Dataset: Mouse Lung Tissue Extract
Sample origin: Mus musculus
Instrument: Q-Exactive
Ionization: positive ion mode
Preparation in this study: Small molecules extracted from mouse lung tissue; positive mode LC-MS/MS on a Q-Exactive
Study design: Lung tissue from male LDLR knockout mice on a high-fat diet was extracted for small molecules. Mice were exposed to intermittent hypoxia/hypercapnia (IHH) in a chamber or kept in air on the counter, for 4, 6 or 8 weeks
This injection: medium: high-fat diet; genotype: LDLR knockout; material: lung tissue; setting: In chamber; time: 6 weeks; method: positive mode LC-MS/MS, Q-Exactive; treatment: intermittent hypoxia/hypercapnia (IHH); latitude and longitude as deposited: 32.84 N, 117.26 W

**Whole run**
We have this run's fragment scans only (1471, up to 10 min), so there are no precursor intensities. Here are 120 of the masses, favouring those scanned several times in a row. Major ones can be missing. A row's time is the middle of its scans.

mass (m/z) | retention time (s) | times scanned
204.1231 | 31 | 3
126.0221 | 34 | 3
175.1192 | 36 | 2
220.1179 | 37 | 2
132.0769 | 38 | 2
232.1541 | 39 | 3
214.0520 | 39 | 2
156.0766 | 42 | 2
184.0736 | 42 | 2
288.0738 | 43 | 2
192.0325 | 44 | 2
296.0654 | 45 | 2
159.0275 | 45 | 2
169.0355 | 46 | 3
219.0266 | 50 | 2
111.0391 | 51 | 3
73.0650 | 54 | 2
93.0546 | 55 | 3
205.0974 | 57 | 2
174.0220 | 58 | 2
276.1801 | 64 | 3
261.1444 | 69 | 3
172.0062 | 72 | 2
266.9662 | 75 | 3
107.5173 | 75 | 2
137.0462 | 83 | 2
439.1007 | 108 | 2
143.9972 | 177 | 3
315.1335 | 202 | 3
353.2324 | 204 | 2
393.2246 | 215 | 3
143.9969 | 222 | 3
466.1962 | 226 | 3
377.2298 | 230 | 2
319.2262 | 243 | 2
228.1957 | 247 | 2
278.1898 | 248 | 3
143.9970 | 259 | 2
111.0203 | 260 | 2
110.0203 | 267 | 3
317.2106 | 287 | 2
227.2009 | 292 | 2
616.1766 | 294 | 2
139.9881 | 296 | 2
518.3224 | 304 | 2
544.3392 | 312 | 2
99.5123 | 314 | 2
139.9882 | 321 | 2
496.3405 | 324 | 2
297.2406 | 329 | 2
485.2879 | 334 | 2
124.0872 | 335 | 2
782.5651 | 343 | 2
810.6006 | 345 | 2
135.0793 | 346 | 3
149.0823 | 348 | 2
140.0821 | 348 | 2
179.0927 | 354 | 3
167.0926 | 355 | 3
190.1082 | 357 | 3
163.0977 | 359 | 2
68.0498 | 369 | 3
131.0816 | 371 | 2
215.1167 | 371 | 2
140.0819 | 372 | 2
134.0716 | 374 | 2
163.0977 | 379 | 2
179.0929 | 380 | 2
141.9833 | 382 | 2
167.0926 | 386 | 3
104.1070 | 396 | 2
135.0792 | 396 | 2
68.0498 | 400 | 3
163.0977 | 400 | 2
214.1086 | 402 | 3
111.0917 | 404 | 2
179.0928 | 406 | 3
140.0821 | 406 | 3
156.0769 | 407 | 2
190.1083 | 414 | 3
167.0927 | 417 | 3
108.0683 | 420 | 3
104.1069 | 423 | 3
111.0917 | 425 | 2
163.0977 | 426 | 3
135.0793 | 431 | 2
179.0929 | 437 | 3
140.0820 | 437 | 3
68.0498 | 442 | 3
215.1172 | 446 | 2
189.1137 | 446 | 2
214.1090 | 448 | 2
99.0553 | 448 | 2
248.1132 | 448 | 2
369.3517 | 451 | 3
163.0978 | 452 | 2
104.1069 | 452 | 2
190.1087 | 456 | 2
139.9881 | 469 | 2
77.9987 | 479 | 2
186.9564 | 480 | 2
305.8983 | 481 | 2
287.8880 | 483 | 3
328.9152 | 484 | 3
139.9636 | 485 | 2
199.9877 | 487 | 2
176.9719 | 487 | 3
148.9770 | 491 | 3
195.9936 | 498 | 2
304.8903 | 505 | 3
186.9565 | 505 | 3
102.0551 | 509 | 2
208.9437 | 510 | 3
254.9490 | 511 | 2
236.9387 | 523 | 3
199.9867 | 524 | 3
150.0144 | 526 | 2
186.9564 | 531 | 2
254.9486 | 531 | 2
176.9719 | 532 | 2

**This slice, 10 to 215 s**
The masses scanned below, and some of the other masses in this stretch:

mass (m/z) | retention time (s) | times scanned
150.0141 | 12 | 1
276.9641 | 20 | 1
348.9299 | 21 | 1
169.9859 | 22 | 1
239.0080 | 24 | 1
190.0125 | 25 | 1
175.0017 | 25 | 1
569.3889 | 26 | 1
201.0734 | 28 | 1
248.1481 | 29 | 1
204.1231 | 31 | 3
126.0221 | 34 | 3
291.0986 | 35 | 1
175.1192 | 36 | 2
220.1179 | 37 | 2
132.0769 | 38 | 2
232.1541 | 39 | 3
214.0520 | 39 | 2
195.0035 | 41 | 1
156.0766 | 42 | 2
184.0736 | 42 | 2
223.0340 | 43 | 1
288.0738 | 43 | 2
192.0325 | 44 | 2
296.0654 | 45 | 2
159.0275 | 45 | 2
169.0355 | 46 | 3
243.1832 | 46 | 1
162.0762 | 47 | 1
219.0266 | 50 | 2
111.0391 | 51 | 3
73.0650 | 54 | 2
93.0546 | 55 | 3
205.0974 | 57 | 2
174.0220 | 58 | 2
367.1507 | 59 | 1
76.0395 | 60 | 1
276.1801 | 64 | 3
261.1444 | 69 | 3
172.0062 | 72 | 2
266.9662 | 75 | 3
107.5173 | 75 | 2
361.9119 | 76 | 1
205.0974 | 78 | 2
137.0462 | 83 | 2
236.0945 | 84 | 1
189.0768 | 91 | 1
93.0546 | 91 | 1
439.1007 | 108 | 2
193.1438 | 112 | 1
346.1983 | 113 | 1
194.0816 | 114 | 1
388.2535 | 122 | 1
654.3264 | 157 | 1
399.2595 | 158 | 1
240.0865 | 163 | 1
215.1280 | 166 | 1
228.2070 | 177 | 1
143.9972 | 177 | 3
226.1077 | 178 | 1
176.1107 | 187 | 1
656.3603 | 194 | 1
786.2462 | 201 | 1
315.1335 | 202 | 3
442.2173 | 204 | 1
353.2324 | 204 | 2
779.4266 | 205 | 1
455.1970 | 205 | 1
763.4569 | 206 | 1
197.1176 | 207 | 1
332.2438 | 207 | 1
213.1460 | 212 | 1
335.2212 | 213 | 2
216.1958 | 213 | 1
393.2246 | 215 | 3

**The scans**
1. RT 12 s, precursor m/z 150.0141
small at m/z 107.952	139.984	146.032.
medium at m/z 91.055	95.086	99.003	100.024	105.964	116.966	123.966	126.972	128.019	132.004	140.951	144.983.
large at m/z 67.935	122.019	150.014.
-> Reads as inorganic or metal-containing ion. A better scan would help confirm this.

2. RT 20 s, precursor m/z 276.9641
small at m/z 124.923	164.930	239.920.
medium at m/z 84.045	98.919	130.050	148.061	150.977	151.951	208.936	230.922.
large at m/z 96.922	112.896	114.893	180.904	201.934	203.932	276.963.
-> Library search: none. Formula: undetermined. Mass differences fit C2H6O to 230.922.

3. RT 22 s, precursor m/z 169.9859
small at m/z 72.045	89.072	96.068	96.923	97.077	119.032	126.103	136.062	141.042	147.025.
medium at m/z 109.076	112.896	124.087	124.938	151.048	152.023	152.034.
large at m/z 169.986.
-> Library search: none. Formula: undetermined.

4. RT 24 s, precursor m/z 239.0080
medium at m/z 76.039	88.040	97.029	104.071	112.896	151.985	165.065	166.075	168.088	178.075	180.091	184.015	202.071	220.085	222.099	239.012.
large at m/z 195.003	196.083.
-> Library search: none. Formula: undetermined. Fragments with one fitting formula: 88.040 C3H6NO2+, 76.039 C2H6NO2+.

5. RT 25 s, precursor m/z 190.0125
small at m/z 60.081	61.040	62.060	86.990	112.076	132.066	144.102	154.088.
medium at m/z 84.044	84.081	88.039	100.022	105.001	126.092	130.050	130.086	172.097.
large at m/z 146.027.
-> Ion formula probably C5H5KN5O+. This ion alone may not settle the call. Much of the strong signal is not assigned to this ion.

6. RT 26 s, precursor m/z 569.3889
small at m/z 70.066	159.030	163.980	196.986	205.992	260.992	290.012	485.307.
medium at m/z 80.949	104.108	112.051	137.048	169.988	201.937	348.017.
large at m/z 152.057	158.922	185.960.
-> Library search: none. Formula: undetermined. Fragments with one fitting formula: 104.108 C5H14NO+, 70.066 C4H8N+.

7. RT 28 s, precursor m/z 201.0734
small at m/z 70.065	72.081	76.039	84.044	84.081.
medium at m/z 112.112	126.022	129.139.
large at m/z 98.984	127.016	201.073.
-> Ion formula probably C7H14NaO5+. This spectrum alone may not be enough to confirm it.

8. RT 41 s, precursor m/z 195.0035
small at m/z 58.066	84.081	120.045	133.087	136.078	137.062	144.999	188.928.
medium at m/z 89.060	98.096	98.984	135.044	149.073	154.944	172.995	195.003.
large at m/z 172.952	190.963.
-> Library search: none. Formula: undetermined.

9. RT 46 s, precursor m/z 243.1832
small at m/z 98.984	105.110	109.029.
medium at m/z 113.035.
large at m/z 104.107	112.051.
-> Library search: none. Formula: undetermined. Fragments with one fitting formula: 113.035 C4H5N2O2+, 104.107 C5H14NO+. Often a marker: 104.107 (choline); isomers are possible.

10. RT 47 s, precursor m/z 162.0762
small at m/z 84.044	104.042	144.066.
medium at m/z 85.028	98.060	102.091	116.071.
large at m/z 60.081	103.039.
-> [M+H]+ of C6H11NO4; best candidate, uncertain: Glutamic acid gamma methyl ester, COC(=O)CCC(N)C(=O)O.
Possible structures for C6H11NO4 [M+H]+ (probability):
Glutamic acid gamma methyl ester, COC(=O)CCC(N)C(=O)O 0.65
methyl glutamate, COC(=O)C(N)CCC(=O)O 0.03
other 0.32
Annotated peaks:
60.081 C3H10N+
84.044 C4H6NO+ loss of C2H6O3
85.028 C4H5O2+ loss of C2H7NO2
98.060 C5H8NO+ loss of CH2O2 + H2O
103.039 C4H7O3+ loss of C2H5NO
116.071 C5H10NO2+ loss of CH2O2

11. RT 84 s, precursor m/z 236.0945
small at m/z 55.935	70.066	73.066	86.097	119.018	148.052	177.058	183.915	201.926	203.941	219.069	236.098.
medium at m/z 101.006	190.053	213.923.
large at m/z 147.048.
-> Ion C9H18NO4S+, likely [M+H]+ of C9H17NO4S; structure open. Class: Carboxylic acids and derivatives.
Annotated peaks:
70.066 C4H8N+
73.066 C4H9O+
86.097 C5H12N+
101.006 C4H5OS+
147.048 C6H11O2S+ loss of C3H7NO2
177.058 C7H13O3S+ loss of C2H5NO
190.053 C7H12NO3S+ loss of C2H6O
219.069 C9H15O4S+ loss of NH3

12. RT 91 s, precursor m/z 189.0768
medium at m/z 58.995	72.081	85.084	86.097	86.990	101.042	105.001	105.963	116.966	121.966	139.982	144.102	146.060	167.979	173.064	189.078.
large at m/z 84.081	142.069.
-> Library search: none. Formula: undetermined.

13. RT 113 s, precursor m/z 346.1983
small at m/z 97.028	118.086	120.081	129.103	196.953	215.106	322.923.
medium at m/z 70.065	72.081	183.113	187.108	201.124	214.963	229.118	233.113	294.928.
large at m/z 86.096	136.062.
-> Ion C15H28N3O6+, likely [M+H]+ of C15H27N3O6; structure open.
Possible structures for C15H27N3O6 [M+H]+ (probability):
Ile-Asp-Val, CCC(C)C(N)C(=O)NC(CC(=O)O)C(=O)NC(C(=O)O)C(C)C 0.48
Leu-Asp-Val, CC(C)CC(N)C(=O)NC(CC(=O)O)C(=O)NC(C(=O)O)C(C)C 0.17
other 0.35
Annotated peaks:
70.065 C4H8N+
72.081 C4H10N+
86.096 C5H12N+
97.028 C5H5O2+
118.086 C5H12NO2+
120.081 C8H10N+
129.103 C6H13N2O+
183.113 C9H15N2O2+
187.108 C8H15N2O3+
201.124 C9H17N2O3+
229.118 C10H17N2O4+
233.113 C9H17N2O5+

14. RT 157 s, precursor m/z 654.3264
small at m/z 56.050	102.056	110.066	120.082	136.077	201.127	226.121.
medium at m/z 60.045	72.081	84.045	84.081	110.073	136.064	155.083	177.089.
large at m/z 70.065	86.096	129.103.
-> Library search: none. Formula: undetermined. Fragments with one fitting formula: 120.082 C8H10N+, 102.056 C4H8NO2+, 86.096 C5H12N+, 84.081 C5H10N+, 84.045 C4H6NO+, 72.081 C4H10N+, 70.065 C4H8N+, 60.045 C2H6NO+. Often a marker: 86.096 (leucine or isoleucine immonium), 84.081 (lysine or pipecolate immonium), 84.045 (glutamate or glutamine fragment); isomers are possible.

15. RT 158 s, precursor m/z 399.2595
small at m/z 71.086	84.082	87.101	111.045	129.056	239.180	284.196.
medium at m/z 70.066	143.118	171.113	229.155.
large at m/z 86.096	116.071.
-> [M+H]+ of C19H34N4O5; a weak lead is Ile-Gly-Leu-Pro, CCC(C)C(N)C(=O)NCC(=O)NC(CC(C)C)C(=O)N1CCCC1C(=O)O or something close to it.
Annotated peaks:
70.066 C4H8N+
71.086 C5H11+
84.082 C5H10N+
86.096 C5H12N+
116.071 C5H10NO2+
143.118 C7H15N2O+
171.113 C8H15N2O2+
229.155 C11H21N2O3+
284.196 C14H26N3O3+

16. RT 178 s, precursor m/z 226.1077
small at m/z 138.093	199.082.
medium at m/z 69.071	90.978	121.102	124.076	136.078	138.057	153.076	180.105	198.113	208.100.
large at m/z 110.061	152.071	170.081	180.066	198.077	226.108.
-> Ion formula probably C11H16NO4+.
Annotated peaks:
69.071 C5H9+
121.102 C9H13+
124.076 C7H10NO+
152.071 C8H10NO2+ loss of C3H6O2
170.081 C8H12NO3+ loss of C3H4O
180.066 C9H10NO3+ loss of C2H6O
198.077 C9H12NO4+ loss of C2H4
198.113 C10H16NO3+ loss of CO
226.108 C11H16NO4+ precursor

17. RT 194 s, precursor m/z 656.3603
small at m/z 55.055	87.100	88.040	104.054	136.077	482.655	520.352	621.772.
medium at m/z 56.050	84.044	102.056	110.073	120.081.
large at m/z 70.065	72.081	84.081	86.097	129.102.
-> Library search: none. Formula: undetermined. Fragments with one fitting formula: 120.081 C8H10N+, 102.056 C4H8NO2+, 88.040 C3H6NO2+, 86.097 C5H12N+, 84.081 C5H10N+, 84.044 C4H6NO+, 72.081 C4H10N+, 70.065 C4H8N+, 56.050 C3H6N+, 55.055 C4H7+. Often a marker: 120.081 (phenylalanine immonium), 86.097 (leucine or isoleucine immonium), 84.081 (lysine or pipecolate immonium); isomers are possible.

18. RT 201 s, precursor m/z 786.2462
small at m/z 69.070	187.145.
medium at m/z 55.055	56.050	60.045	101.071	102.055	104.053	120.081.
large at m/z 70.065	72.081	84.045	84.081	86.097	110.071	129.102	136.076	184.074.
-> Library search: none. Formula: undetermined. Fragments with one fitting formula: 120.081 C8H10N+, 102.055 C4H8NO2+, 101.071 C4H9N2O+, 86.097 C5H12N+, 84.081 C5H10N+, 84.045 C4H6NO+, 72.081 C4H10N+, 70.065 C4H8N+, 69.070 C5H9+, 60.045 C2H6NO+, 56.050 C3H6N+, 55.055 C4H7+. Often a marker: 120.081 (phenylalanine immonium), 84.081 (lysine or pipecolate immonium), 84.045 (glutamate or glutamine fragment); isomers are possible.

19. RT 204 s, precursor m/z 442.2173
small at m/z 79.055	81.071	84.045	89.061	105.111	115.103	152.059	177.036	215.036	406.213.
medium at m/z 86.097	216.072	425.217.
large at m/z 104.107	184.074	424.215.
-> Ion C18H37NO9P+, likely [M+H]+ of C18H36NO9P; structure open. Class: Glycerophospholipids.
Annotated peaks:
79.055 C6H7+
81.071 C6H9+
84.045 C4H6NO+
86.097 C5H12N+
89.061 C4H9O2+
104.107 C5H14NO+
184.074 C5H15NO4P+

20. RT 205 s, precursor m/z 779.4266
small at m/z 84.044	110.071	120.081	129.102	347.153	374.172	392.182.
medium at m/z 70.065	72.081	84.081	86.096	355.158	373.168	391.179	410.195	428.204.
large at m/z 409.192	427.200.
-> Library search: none. Formula: undetermined. Fragments with one fitting formula: 120.081 C8H10N+, 86.096 C5H12N+, 84.081 C5H10N+, 84.044 C4H6NO+, 72.081 C4H10N+, 70.065 C4H8N+. Often a marker: 86.096 (leucine or isoleucine immonium), 70.065 (proline immonium); isomers are possible.

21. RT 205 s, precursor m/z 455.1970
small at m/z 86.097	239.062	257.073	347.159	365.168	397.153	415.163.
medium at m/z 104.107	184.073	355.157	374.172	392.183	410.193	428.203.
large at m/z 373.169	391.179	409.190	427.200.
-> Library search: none. Formula: undetermined. Mass differences fit CH2O2 to 409.190. Fragments with one fitting formula: 104.107 C5H14NO+. Often a marker: 104.107 (choline); isomers are possible.

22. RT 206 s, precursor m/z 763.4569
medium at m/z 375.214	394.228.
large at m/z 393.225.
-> [2M+Na]+ of C20H34O6; a weak lead is 6-keto-PGF1a, CCCCCC(O)C=CC1C(O)CC(O)C1CC(=O)CCCCC(=O)O or something close to it. This ion alone may not settle the call.
Annotated peaks:
375.214 C20H32NaO5+
393.225 C20H34NaO6+

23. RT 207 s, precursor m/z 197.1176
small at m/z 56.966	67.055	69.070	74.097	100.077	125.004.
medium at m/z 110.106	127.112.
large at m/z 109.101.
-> Ion formula C11H17O3+; adduct and structure open.
Annotated peaks:
67.055 C5H7+
69.070 C5H9+
109.101 C8H13+ loss of C3H4O3
127.112 C8H15O+ loss of C3H2O2

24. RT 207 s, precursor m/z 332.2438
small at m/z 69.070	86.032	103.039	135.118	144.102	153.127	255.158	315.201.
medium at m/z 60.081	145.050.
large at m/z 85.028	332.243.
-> [M+H]+ of CAR 10:0;O, C17H33NO5 (rule-based lipid annotation).
Annotated peaks:
60.081 C3H10N+
85.028 C4H5O2+
103.039 C4H7O3+
144.102 C7H14NO2+
145.050 C6H9O4+
153.127 C10H17O+
255.158 C14H23O4+
332.243 C17H34NO5+ precursor

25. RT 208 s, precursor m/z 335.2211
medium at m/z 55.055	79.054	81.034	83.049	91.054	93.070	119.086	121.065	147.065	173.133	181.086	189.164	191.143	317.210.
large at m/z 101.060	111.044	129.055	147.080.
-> Ion formula C20H31O4+; adduct and structure open.
Annotated peaks:
55.055 C4H7+
79.054 C6H7+
81.034 C5H5O+
83.049 C5H7O+
91.054 C7H7+
93.070 C7H9+
101.060 C5H9O2+
111.044 C6H7O2+
119.086 C9H11+
121.065 C8H9O+
129.055 C6H9O3+
147.065 C6H11O4+
147.080 C10H11O+
173.133 C13H17+
181.086 C10H13O3+
189.164 C14H21+
191.143 C13H19O+
317.210 C20H29O3+ loss of H2O

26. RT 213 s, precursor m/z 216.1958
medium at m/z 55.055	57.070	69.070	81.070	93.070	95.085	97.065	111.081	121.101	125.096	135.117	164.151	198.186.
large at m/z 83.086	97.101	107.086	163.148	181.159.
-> Ion formula C12H26NO2+; adduct and structure open.
Annotated peaks:
55.055 C4H7+
57.070 C4H9+
69.070 C5H9+
81.070 C6H9+
83.086 C6H11+
93.070 C7H9+
95.085 C7H11+
97.065 C6H9O+
97.101 C7H13+
107.086 C8H11+
111.081 C7H11O+
121.101 C9H13+
135.117 C10H15+
163.148 C12H19+ loss of 2 H2O + NH3
181.159 C12H21O+ loss of H2O + NH3
198.186 C12H24NO+ loss of H2O

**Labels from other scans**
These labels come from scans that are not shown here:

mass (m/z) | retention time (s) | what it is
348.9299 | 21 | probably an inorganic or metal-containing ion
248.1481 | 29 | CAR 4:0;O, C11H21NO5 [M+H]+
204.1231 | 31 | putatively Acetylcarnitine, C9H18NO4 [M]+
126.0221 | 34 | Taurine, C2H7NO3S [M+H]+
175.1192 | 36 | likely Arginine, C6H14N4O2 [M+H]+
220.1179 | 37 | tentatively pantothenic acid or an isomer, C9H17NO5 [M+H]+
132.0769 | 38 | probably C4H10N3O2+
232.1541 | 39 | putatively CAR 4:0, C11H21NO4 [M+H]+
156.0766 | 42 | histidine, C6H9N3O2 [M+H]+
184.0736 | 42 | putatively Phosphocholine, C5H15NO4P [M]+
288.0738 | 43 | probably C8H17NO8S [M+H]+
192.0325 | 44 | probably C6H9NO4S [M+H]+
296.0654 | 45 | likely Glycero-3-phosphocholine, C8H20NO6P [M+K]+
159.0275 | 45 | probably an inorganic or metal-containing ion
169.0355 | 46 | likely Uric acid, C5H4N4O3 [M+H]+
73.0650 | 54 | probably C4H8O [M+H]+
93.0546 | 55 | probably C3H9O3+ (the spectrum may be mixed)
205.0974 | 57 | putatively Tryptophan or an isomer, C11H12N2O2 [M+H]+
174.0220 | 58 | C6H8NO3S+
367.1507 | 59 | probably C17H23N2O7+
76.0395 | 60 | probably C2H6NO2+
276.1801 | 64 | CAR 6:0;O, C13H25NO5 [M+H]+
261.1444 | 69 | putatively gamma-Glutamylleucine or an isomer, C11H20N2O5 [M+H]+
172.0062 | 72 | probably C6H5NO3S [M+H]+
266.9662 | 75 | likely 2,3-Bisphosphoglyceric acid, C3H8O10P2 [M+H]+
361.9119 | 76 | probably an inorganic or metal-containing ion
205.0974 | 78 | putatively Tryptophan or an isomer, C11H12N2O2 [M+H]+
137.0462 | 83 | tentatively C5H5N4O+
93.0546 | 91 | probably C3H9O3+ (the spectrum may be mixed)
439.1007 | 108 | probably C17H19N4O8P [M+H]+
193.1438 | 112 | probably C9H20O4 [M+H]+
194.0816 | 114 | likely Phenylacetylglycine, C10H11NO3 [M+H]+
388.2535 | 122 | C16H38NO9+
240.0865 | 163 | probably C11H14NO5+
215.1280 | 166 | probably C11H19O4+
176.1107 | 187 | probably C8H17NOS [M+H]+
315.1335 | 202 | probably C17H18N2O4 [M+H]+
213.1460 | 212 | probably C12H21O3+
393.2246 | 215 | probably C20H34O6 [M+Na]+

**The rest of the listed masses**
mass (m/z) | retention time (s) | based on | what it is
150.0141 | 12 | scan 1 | probably an inorganic or metal-containing ion
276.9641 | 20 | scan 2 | unassigned
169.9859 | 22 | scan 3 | unassigned
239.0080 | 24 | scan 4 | unassigned
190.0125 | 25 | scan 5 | tentatively C5H5KN5O+ (the spectrum may be mixed)
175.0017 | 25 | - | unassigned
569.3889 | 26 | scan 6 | unassigned
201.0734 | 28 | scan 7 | tentatively C7H14NaO5+
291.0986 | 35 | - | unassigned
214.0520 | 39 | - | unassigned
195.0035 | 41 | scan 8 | unassigned
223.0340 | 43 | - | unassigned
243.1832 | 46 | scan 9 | unassigned
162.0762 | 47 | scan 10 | tentatively Glutamic acid gamma methyl ester, C6H11NO4 [M+H]+
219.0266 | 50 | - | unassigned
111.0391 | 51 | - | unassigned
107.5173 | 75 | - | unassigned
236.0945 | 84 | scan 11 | probably C9H17NO4S [M+H]+
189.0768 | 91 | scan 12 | unassigned
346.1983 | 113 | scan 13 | probably C15H27N3O6 [M+H]+
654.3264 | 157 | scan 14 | unassigned
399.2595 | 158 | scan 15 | tentatively Ile-Gly-Leu-Pro or an isomer, C19H34N4O5 [M+H]+
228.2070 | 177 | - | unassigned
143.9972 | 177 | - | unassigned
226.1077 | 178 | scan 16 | tentatively C11H16NO4+
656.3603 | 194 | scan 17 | unassigned
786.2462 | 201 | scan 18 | unassigned
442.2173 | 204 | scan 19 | probably C18H36NO9P [M+H]+
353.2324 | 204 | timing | probably [M+H-H2O]+ of the molecule that gives 763.4569 (tentatively 6-keto-PGF1a or an isomer)
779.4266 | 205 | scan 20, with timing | probably [2M+K]+ of the molecule that gives 763.4569 (tentatively 6-keto-PGF1a or an isomer)
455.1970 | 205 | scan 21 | unassigned
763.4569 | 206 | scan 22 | tentatively 6-keto-PGF1a or an isomer, C20H34O6 [2M+Na]+
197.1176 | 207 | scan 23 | C11H17O3+
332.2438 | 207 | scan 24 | CAR 10:0;O, C17H33NO5 [M+H]+
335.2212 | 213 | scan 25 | C20H31O4+
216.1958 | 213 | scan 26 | C12H26NO2+

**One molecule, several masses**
- At 206 s, 3 masses probably come from one molecule, tentatively 6-keto-PGF1a or an isomer (C20H34O6): 763.4569 [2M+Na]+, 353.2324 [M+H-H2O]+ and 779.4266 [2M+K]+.